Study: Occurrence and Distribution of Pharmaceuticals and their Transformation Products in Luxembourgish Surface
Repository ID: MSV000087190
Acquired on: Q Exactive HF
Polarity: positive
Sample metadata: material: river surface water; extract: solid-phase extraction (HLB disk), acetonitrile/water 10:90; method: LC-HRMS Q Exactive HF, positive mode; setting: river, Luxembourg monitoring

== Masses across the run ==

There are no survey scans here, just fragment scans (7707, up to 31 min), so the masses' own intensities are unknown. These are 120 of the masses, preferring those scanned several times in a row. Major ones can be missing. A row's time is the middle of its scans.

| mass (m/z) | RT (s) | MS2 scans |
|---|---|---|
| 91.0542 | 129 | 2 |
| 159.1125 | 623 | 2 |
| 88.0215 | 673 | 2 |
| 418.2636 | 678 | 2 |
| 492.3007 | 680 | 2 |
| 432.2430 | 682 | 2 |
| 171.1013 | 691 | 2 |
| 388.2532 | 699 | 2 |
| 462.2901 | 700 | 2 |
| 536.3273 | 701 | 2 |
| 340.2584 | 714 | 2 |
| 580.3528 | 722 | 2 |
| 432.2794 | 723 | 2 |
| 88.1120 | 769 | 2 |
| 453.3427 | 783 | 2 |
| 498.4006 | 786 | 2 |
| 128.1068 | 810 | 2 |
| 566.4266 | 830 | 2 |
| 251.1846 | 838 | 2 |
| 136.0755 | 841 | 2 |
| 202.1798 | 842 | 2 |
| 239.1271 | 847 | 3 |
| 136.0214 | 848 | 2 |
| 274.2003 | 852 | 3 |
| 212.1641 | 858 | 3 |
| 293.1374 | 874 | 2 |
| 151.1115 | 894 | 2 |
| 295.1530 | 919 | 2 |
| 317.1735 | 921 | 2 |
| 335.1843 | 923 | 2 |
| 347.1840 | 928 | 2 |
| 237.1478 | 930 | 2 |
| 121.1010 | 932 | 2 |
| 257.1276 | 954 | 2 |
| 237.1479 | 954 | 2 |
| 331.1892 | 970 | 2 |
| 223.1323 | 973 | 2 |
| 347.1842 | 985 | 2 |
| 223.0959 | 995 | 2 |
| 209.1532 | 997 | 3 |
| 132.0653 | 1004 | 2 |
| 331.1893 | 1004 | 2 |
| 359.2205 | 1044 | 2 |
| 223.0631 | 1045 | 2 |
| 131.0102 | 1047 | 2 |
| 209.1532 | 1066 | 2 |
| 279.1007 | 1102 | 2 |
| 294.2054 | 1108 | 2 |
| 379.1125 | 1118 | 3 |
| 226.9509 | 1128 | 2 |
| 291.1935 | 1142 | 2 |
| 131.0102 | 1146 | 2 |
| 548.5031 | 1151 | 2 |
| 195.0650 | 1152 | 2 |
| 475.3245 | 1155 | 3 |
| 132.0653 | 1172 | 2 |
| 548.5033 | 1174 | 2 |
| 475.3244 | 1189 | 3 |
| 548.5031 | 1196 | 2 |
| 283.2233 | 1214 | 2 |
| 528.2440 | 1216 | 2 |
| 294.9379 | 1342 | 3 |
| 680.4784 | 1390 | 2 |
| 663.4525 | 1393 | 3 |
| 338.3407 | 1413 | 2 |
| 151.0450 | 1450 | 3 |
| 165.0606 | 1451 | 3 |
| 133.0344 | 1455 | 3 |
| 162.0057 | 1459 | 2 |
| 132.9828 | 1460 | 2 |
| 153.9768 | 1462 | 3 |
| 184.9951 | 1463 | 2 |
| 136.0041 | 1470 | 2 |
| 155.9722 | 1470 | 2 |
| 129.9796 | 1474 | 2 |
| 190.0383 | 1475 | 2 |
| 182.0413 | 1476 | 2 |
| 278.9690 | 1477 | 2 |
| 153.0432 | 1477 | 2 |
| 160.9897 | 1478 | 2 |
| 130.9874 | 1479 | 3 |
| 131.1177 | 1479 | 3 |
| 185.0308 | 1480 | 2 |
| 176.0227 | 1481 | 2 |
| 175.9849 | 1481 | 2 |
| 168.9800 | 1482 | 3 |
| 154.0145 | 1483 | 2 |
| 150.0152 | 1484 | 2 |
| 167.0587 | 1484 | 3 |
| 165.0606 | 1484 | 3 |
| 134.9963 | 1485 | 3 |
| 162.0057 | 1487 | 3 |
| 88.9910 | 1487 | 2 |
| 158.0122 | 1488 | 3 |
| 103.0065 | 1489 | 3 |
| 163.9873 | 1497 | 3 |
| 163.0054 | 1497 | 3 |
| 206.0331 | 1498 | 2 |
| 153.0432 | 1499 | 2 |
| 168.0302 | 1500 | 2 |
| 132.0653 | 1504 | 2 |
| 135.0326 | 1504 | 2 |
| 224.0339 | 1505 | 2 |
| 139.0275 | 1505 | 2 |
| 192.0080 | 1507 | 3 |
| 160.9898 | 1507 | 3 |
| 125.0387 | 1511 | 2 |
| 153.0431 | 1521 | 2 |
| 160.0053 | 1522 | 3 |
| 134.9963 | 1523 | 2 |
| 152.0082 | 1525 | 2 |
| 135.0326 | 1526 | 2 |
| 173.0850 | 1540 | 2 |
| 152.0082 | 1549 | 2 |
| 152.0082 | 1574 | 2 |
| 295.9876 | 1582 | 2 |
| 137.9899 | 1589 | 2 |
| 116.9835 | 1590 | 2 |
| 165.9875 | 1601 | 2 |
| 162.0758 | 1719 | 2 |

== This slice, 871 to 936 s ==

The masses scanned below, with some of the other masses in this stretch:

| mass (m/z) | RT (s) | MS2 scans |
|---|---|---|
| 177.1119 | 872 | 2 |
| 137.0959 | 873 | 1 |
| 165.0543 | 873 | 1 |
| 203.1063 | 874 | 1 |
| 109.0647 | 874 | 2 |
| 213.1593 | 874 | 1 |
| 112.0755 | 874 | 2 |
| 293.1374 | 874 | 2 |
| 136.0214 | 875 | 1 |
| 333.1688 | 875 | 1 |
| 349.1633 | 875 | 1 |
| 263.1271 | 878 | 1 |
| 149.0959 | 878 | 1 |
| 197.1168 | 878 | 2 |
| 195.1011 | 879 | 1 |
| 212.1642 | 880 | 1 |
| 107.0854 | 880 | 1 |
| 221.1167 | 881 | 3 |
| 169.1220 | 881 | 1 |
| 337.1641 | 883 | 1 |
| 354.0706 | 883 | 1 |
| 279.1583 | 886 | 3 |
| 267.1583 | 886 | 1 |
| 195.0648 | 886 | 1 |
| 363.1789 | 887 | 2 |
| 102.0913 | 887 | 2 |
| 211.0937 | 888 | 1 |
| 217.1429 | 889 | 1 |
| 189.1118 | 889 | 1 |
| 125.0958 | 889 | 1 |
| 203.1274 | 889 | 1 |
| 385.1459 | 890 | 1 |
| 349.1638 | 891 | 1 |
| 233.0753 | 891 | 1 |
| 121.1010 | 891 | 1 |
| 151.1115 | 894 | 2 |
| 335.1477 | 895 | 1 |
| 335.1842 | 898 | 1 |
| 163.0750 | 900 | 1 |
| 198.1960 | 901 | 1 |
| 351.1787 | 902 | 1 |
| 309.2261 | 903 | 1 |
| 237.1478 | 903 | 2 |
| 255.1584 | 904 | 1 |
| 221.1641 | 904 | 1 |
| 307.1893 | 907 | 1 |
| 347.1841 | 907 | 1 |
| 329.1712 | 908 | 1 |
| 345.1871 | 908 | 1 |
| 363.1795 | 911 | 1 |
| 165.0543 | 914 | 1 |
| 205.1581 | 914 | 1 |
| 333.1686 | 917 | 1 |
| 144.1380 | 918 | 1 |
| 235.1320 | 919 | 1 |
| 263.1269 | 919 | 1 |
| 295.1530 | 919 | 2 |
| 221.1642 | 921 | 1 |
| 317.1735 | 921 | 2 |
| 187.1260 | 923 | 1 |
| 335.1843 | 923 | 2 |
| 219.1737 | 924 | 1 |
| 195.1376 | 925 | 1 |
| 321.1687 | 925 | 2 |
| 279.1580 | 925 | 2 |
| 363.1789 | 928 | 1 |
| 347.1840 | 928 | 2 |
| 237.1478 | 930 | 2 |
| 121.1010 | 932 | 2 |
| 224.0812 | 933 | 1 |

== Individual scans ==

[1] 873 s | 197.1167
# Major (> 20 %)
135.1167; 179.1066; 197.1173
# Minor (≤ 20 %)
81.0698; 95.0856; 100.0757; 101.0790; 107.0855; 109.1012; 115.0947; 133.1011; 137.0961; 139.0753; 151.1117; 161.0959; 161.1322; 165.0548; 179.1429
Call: Tentatively Loliolide, CC1(C)CC(O)CC2(C)OC(=O)C=C12 (C11H16O3, [M+H]+). Confidence 0.67.
Chance of each structure for C11H16O3 [M+H]+:
  Loliolide, CC1(C)CC(O)CC2(C)OC(=O)C=C12 (0.67)
  something else (0.33)
Assigned peaks:
  81.0698 C6H9+
  95.0856 C7H11+
  107.0855 C8H11+
  109.1012 C8H13+
  133.1011 C10H13+
  135.1167 C10H15+
  137.0961 C9H13O+
  139.0753 C8H11O2+
  151.1117 C10H15O+
  161.0959 C11H13O+
  179.1066 C11H15O2+
  197.1173 C11H17O3+ (precursor)

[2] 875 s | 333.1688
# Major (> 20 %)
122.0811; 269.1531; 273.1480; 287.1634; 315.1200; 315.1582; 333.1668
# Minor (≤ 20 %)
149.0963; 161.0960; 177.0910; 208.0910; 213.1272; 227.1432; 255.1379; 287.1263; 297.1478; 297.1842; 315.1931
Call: Losses from the precursor: H2O to 315.1582, CH2O2 to 287.1634, C2H4O2 to 273.1480, CH2O2 + H2O to 269.1531. Low-mass fragments fit 149.0963 C10H13O+, 122.0811 C4H12NO3+. No formula scored well. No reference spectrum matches.

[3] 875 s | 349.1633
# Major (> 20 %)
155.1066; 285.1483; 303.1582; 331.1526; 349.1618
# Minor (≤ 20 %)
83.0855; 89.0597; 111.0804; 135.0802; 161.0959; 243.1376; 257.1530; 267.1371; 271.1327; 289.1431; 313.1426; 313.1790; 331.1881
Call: Losses from the precursor: H2O to 331.1526, 2 H2O to 313.1426, CH2O2 to 303.1582, CH2O2 + H2O to 285.1483. Candidate ion formulas, none certain: C19H25O6+, score 0.87. Top candidate: [M+H]+ of C19H24O6. Assuming C19H25O6+: assigned product ions: 331.1526 C19H23O5+, 313.1426 C19H21O4+, 303.1582 C18H23O4+, 289.1431 C17H21O4+, 285.1483 C18H21O3+, 271.1327 C17H19O3+, 267.1371 C18H19O2+, 257.1530 C17H21O2+, 243.1376 C16H19O2+, 161.0959 C11H13O+, 155.1066 C9H15O2+, 135.0802 C9H11O+, 111.0804 C7H11O+, 89.0597 C4H9O2+, 83.0855 C6H11+. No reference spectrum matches.

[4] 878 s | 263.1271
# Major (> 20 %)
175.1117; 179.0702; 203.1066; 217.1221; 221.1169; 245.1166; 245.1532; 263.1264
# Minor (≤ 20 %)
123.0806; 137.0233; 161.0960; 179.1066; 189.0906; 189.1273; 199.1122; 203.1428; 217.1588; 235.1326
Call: The ion is C15H19O4+. Confidence 1.00.
Assigned peaks:
  123.0806 C8H11O+
  137.0233 C7H5O3+
  161.0960 C11H13O+
  175.1117 C12H15O+
  179.0702 C10H11O3+
  179.1066 C11H15O2+
  189.0906 C12H13O2+
  189.1273 C13H17O+
  199.1122 C14H15O+
  203.1066 C13H15O2+
  217.1221 C14H17O2+
  221.1169 C13H17O3+
  235.1326 C14H19O3+
  245.1166 C15H17O3+
  263.1264 C15H19O4+ (precursor)

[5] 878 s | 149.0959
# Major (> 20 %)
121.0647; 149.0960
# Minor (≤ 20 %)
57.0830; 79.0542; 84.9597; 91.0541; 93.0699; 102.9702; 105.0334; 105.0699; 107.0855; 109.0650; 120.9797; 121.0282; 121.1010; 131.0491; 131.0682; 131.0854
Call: The ion is C10H13O+. Confidence 1.00.
Assigned peaks:
  79.0542 C6H7+
  91.0541 C7H7+
  93.0699 C7H9+
  105.0334 C7H5O+
  105.0699 C8H9+
  107.0855 C8H11+
  109.0650 C7H9O+
  121.0647 C8H9O+
  121.1010 C9H13+
  131.0854 C10H11+
  149.0960 C10H13O+ (precursor)

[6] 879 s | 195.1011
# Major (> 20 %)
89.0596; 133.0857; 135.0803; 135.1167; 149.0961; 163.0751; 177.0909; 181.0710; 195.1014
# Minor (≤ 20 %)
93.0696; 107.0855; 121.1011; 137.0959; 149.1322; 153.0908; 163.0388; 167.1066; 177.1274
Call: The ion is C11H15O3+. Confidence 0.99.
Assigned peaks:
  93.0696 C7H9+
  107.0855 C8H11+
  121.1011 C9H13+
  135.0803 C9H11O+
  137.0959 C9H13O+
  149.0961 C10H13O+
  153.0908 C9H13O2+
  163.0751 C10H11O2+
  167.1066 C10H15O2+
  177.0909 C11H13O2+
  195.1014 C11H15O3+ (precursor)

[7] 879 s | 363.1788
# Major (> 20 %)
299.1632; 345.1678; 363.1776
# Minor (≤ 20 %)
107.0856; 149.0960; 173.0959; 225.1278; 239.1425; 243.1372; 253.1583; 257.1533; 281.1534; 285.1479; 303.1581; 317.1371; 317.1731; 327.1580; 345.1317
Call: Losses from the precursor: H2O to 345.1678, 2 H2O to 327.1580, CH2O2 to 317.1731, CH2O2 + H2O to 299.1632. Low-mass fragments fit 149.0960 C10H13O+, 107.0856 C8H11+. No formula scored well. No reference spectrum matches.

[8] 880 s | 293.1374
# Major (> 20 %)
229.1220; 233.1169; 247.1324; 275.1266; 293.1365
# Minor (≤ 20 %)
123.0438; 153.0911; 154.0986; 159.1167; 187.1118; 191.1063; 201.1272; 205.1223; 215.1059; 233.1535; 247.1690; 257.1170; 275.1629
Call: The ion is C16H21O5+. Confidence 0.93.
Assigned peaks:
  123.0438 C7H7O2+
  153.0911 C9H13O2+
  159.1167 C12H15+
  187.1118 C13H15O+
  191.1063 C12H15O2+
  201.1272 C14H17O+
  205.1223 C13H17O2+
  215.1059 C14H15O2+
  229.1220 C15H17O2+
  233.1169 C14H17O3+
  247.1324 C15H19O3+
  257.1170 C16H17O3+
  275.1266 C16H19O4+
  293.1365 C16H21O5+ (precursor)

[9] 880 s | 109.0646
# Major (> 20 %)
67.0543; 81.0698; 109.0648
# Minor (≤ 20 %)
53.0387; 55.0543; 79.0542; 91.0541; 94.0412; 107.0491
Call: The ion is C7H9O+. Confidence 1.00.
Assigned peaks:
  53.0387 C4H5+
  55.0543 C4H7+
  67.0543 C5H7+
  79.0542 C6H7+
  81.0698 C6H9+
  91.0541 C7H7+
  94.0412 C6H6O+•
  109.0648 C7H9O+ (precursor)

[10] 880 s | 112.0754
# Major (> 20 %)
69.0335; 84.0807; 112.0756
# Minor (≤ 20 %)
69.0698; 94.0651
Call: The ion is C6H10NO+. Confidence 1.00. Likely class: Pyrrolidines.
Assigned peaks:
  69.0335 C4H5O+
  69.0698 C5H9+
  84.0807 C5H10N+
  94.0651 C6H8N+
  112.0756 C6H10NO+ (precursor)

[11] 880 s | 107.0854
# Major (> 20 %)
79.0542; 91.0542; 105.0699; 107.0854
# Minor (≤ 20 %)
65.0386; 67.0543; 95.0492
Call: The ion is C8H11+. Confidence 1.00.
Chance of each structure for C8H12O [M+H-H2O]+:
  2,5-dimethylcyclohexa-2,4-dien-1-ol, CC1=CC=C(C)C(O)C1 (0.07)
  1,5-dimethylcyclohexa-2,4-dien-1-ol, CC1=CC=CC(C)(O)C1 (0.06)
  1,4-dimethylcyclohexa-2,4-dien-1-ol, CC1=CCC(C)(O)C=C1 (0.05)
  something else (0.82)
Assigned peaks:
  65.0386 C5H5+
  67.0543 C5H7+
  79.0542 C6H7+
  91.0542 C7H7+
  107.0854 C8H11+ (precursor)

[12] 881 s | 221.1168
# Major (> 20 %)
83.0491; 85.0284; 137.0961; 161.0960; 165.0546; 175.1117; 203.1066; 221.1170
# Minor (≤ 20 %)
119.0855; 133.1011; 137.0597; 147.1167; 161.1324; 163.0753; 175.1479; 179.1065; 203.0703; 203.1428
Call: The ion is C13H17O3+. Confidence 1.00.
Assigned peaks:
  83.0491 C5H7O+
  85.0284 C4H5O2+
  119.0855 C9H11+
  133.1011 C10H13+
  137.0597 C8H9O2+
  137.0961 C9H13O+
  147.1167 C11H15+
  161.0960 C11H13O+
  163.0753 C10H11O2+
  165.0546 C9H9O3+
  175.1117 C12H15O+
  179.1065 C11H15O2+
  203.1066 C13H15O2+
  221.1170 C13H17O3+ (precursor)

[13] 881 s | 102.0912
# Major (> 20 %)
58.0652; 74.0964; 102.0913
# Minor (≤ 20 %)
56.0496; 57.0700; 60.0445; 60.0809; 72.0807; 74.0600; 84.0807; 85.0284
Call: The ion is C5H12NO+. Confidence 1.00.
Assigned peaks:
  56.0496 C3H6N+
  57.0700 C4H9+
  58.0652 C3H8N+
  60.0445 C2H6NO+
  60.0809 C3H10N+
  72.0807 C4H10N+
  74.0600 C3H8NO+
  74.0964 C4H12N+
  84.0807 C5H10N+
  102.0913 C5H12NO+ (precursor)

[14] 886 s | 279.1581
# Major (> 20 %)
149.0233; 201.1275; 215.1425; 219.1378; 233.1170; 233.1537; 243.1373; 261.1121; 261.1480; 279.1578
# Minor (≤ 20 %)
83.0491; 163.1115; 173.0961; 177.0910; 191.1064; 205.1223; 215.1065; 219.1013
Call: C16H23O4+; most likely C16H22O4 as [M+H]+. No structure assigned. Confidence 0.72.
Assigned peaks:
  83.0491 C5H7O+
  149.0233 C8H5O3+
  163.1115 C11H15O+
  173.0961 C12H13O+
  177.0910 C11H13O2+
  191.1064 C12H15O2+
  201.1275 C14H17O+
  205.1223 C13H17O2+
  215.1065 C14H15O2+
  215.1425 C15H19O+
  219.1013 C13H15O3+
  219.1378 C14H19O2+
  233.1170 C14H17O3+
  233.1537 C15H21O2+
  243.1373 C16H19O2+
  261.1480 C16H21O3+
  279.1578 C16H23O4+ (precursor)

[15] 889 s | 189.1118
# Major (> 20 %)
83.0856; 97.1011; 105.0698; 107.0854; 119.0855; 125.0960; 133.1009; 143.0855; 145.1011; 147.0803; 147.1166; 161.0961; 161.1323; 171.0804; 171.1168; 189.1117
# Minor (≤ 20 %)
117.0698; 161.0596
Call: Losses from the precursor: CH2O2 + H2O to 125.0960. Low-mass fragments fit 125.0960 C8H13O+, 97.1011 C7H13+, 83.0856 C6H11+. No formula scored well. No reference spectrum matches.

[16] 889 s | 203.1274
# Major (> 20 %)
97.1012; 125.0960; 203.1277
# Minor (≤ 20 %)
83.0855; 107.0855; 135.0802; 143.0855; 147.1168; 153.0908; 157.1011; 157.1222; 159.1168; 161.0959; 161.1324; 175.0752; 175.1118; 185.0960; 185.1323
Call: [M+H]+ of C10H18O4; a weak lead is COC(=O)CCCCCCCC(=O)O or something close to it. Confidence 0.51.
Chance of each structure for C10H18O4 [M+H]+:
  COC(=O)CCCCCCCC(=O)O (0.18)
  Sebacic acid, O=C(O)CCCCCCCCC(=O)O (0.09)
  something else (0.73)
Assigned peaks:
  83.0855 C6H11+
  97.1012 C7H13+
  107.0855 C8H11+
  125.0960 C8H13O+
  135.0802 C9H11O+
  153.0908 C9H13O2+
  157.1222 C9H17O2+
  203.1277 C10H19O4+ (precursor)

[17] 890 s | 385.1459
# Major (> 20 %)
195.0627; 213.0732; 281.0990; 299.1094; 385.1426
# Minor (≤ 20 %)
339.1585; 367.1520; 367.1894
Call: Candidate ion formulas, none certain: C22H25O4S+, score 0.17. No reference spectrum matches.

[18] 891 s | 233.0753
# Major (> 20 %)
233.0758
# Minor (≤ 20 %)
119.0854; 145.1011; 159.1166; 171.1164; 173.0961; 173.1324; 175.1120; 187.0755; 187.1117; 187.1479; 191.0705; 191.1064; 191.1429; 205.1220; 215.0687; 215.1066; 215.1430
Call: Low-mass fragments fit 145.1011 C11H13+, 119.0854 C9H11+. No formula scored well. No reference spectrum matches.

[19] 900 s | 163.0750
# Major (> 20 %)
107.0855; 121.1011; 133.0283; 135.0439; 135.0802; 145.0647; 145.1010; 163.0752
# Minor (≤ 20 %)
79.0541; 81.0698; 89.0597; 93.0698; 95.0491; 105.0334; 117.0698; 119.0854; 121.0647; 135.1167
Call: The ion is C10H11O2+. Confidence 1.00.
Assigned peaks:
  79.0541 C6H7+
  81.0698 C6H9+
  93.0698 C7H9+
  95.0491 C6H7O+
  105.0334 C7H5O+
  107.0855 C8H11+
  117.0698 C9H9+
  119.0854 C9H11+
  121.0647 C8H9O+
  133.0283 C8H5O2+
  135.0439 C8H7O2+
  135.0802 C9H11O+
  145.0647 C10H9O+
  163.0752 C10H11O2+ (precursor)

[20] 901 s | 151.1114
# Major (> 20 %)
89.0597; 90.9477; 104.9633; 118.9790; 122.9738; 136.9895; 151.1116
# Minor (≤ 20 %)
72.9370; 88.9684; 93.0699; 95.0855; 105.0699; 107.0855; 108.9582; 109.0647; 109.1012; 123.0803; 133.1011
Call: Best ion formula, uncertain: C10H15O+. Much of the strong signal is not assigned to this ion.

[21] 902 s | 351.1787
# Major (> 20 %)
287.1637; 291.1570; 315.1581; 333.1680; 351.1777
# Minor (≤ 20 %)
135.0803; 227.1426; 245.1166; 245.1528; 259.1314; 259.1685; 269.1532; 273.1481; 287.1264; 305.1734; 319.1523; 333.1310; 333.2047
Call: Losses from the precursor: H2O to 333.1680, 2 H2O to 315.1581, C2H4O2 to 291.1570, CH2O2 + H2O to 287.1637. Low-mass fragments fit 135.0803 C9H11O+. Candidate ion formulas, none certain: C14H28ClN4O4+, score 0.09. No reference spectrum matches.

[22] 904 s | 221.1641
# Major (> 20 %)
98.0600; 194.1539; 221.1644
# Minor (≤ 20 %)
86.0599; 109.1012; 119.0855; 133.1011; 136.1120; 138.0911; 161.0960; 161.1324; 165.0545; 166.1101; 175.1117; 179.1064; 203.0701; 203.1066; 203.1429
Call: Losses from the precursor: HCN to 194.1539. Low-mass fragments fit 161.1324 C12H17+, 138.0911 C8H12NO+, 136.1120 C9H14N+, 133.1011 C10H13+, 119.0855 C9H11+, 109.1012 C8H13+, 98.0600 C5H8NO+, 86.0599 C4H8NO+. Candidate ion formulas, none certain: C13H21N2O+, score 0.25. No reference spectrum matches.

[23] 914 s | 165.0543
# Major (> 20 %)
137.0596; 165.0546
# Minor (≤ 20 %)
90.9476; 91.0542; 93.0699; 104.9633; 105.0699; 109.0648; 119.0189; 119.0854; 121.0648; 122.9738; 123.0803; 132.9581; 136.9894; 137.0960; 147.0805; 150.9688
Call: Best ion formula, uncertain: C9H9O3+.

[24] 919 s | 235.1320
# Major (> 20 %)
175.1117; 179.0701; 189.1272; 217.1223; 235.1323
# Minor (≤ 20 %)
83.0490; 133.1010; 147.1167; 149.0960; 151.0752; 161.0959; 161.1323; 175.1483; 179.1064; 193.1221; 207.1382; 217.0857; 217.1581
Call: Losses from the precursor: H2O to 217.1223, CH2O2 to 189.1272, C4H8 to 179.0701, C2H4O2 to 175.1117. Low-mass fragments fit 161.1323 C12H17+, 149.0960 C10H13O+, 147.1167 C11H15+, 133.1010 C10H13+, 83.0490 C5H7O+. No formula scored well. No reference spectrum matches.

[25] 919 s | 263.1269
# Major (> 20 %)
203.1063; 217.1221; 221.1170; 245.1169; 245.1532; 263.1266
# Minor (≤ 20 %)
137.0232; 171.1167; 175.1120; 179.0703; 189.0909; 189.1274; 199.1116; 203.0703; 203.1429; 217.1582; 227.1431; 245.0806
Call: The ion is C15H19O4+. Confidence 1.00.
Assigned peaks:
  137.0232 C7H5O3+
  171.1167 C13H15+
  175.1120 C12H15O+
  179.0703 C10H11O3+
  189.0909 C12H13O2+
  189.1274 C13H17O+
  199.1116 C14H15O+
  203.0703 C12H11O3+
  203.1063 C13H15O2+
  217.1221 C14H17O2+
  221.1170 C13H17O3+
  245.1169 C15H17O3+
  263.1266 C15H19O4+ (precursor)

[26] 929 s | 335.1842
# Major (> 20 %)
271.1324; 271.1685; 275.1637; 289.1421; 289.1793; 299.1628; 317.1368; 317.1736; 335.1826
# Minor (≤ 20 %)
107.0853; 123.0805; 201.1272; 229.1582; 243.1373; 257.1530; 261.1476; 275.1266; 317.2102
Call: Losses from the precursor: H2O to 317.1736, CH2O2 to 289.1793, C2H4O2 to 275.1637, CH2O2 + H2O to 271.1685. Low-mass fragments fit 123.0805 C8H11O+, 107.0853 C8H11+. No formula scored well. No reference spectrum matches.

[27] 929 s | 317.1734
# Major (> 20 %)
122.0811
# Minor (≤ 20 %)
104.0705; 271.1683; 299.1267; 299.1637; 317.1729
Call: Best ion formula, uncertain: C19H25O4+. This scan alone may not settle the call. Much of the strong signal is not assigned to this ion.

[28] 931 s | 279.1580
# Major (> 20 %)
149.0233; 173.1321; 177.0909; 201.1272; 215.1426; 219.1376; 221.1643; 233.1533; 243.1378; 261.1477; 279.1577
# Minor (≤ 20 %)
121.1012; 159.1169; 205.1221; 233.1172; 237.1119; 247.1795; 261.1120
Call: C16H23O4+; most likely C16H22O4 as [M+H]+. No structure assigned. Confidence 0.80.
Assigned peaks:
  121.1012 C9H13+
  149.0233 C8H5O3+
  159.1169 C12H15+
  173.1321 C13H17+
  177.0909 C11H13O2+
  201.1272 C14H17O+
  205.1221 C13H17O2+
  215.1426 C15H19O+
  219.1376 C14H19O2+
  233.1172 C14H17O3+
  233.1533 C15H21O2+
  237.1119 C13H17O4+
  243.1378 C16H19O2+
  261.1477 C16H21O3+
  279.1577 C16H23O4+ (precursor)

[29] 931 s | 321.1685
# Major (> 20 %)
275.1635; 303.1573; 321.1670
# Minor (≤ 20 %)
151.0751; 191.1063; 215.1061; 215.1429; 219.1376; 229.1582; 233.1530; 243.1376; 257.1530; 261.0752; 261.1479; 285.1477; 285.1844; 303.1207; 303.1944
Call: Losses from the precursor: H2O to 303.1573, 2 H2O to 285.1477, CH2O2 to 275.1635, CH2O2 + H2O to 257.1530. No formula scored well. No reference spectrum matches.

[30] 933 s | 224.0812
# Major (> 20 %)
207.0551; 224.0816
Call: [M+H]+ of C13H9N3O; a weak lead is phenazine-1-carboxamide, NC(=O)c1cccc2nc3ccccc3nc12 or something close to it. Confidence 0.53.
Chance of each structure for C13H9N3O [M+H]+:
  phenazine-1-carboxamide, NC(=O)c1cccc2nc3ccccc3nc12 (0.22)
  something else (0.78)
Assigned peaks:
  207.0551 C13H7N2O+
  224.0816 C13H10N3O+ (precursor)

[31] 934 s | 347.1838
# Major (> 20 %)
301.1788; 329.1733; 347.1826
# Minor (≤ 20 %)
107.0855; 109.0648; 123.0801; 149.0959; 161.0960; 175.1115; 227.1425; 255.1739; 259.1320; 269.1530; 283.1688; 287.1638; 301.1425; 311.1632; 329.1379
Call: Losses from the precursor: H2O to 329.1733, CH2O2 to 301.1788, C2H4O2 to 287.1638, CH2O2 + H2O to 283.1688. Low-mass fragments fit 149.0959 C10H13O+, 109.0648 C7H9O+, 107.0855 C8H11+. No formula scored well. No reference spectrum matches.

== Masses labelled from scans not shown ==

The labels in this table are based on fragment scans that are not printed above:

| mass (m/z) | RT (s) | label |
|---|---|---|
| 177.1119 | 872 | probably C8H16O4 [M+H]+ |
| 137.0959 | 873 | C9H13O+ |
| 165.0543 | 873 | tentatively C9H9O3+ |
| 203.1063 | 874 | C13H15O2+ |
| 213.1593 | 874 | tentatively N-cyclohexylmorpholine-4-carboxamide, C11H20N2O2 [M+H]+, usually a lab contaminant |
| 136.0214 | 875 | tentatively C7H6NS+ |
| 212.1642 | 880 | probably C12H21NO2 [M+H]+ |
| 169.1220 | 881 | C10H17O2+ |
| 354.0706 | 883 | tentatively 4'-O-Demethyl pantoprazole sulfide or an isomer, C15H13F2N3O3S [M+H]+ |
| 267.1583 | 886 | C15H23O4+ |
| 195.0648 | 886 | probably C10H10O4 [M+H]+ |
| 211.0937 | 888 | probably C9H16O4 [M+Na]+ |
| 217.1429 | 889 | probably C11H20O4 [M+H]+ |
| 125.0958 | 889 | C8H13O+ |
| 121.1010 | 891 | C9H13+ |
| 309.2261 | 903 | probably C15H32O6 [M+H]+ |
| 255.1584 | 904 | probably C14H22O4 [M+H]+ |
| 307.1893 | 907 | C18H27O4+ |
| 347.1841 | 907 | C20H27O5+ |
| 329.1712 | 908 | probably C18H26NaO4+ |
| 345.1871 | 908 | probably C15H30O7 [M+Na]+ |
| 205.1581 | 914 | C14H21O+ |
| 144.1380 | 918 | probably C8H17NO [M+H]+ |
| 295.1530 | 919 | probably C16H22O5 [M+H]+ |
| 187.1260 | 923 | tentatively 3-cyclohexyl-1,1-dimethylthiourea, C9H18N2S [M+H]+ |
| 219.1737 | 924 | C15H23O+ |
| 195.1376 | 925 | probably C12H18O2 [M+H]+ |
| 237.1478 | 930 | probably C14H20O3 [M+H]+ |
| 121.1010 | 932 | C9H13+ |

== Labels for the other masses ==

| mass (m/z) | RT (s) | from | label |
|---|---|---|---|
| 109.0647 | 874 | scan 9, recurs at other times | C7H9O+ (perhaps background, or a peak's tail) |
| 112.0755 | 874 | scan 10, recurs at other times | C6H10NO+ (perhaps background, or a peak's tail) |
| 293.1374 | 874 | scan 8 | C16H21O5+ |
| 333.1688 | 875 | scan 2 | unknown |
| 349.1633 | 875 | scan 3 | unknown |
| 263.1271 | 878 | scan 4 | C15H19O4+ |
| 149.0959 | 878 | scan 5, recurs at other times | C10H13O+ (perhaps background, or a peak's tail) |
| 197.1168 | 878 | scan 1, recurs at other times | tentatively Loliolide, C11H16O3 [M+H]+ (perhaps background, or a peak's tail) |
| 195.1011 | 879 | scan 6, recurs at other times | C11H15O3+ (perhaps background, or a peak's tail) |
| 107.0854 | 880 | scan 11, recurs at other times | C8H11+ (perhaps background, or a peak's tail) |
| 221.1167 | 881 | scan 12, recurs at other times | C13H17O3+ (perhaps background, or a peak's tail) |
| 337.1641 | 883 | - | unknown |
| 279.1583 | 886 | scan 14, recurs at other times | probably C16H22O4 [M+H]+ (perhaps background, or a peak's tail) |
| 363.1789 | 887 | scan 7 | unknown |
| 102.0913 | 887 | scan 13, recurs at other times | C5H12NO+ (perhaps background, or a peak's tail) |
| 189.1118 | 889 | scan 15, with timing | probably [M+H]+ of the molecule that gives 211.0937 (C9H16O4) |
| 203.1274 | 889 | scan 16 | tentatively COC(=O)CCCCCCCC(=O)O or an isomer, C10H18O4 [M+H]+ |
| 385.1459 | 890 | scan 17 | unknown |
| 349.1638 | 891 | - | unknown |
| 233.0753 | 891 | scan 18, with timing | probably [M+2Na-H]+ of the molecule that gives 211.0937 (C9H16O4) |
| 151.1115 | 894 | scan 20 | tentatively C10H15O+ (the spectrum may be mixed) |
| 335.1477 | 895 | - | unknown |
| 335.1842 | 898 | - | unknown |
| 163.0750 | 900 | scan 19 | C10H11O2+ |
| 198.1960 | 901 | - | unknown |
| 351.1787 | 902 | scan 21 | unknown |
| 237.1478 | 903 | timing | probably [M+H-H2O]+ of the molecule that gives 255.1584 (C14H22O4) |
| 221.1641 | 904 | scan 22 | unknown |
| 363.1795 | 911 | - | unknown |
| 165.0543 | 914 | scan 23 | tentatively C9H9O3+ |
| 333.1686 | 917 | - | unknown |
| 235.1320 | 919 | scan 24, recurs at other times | unknown (perhaps background, or a peak's tail) |
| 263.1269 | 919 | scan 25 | C15H19O4+ |
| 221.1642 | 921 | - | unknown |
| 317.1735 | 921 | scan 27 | tentatively C19H25O4+ (the spectrum may be mixed) |
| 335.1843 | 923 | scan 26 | unknown |
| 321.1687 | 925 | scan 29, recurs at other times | unknown (perhaps background, or a peak's tail) |
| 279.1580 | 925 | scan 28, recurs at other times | probably C16H22O4 [M+H]+ (perhaps background, or a peak's tail) |
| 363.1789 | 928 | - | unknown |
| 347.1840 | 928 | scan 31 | unknown |
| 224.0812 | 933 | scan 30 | tentatively phenazine-1-carboxamide or an isomer, C13H9N3O [M+H]+ |

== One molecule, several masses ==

- At 888 s, 3 masses probably come from one molecule, C9H16O4: 211.0937 [M+Na]+, 189.1118 [M+H]+ and 233.0753 [M+2Na-H]+.
- At 904 s, 2 masses probably come from one molecule, C14H22O4: 255.1584 [M+H]+ and 237.1478 [M+H-H2O]+.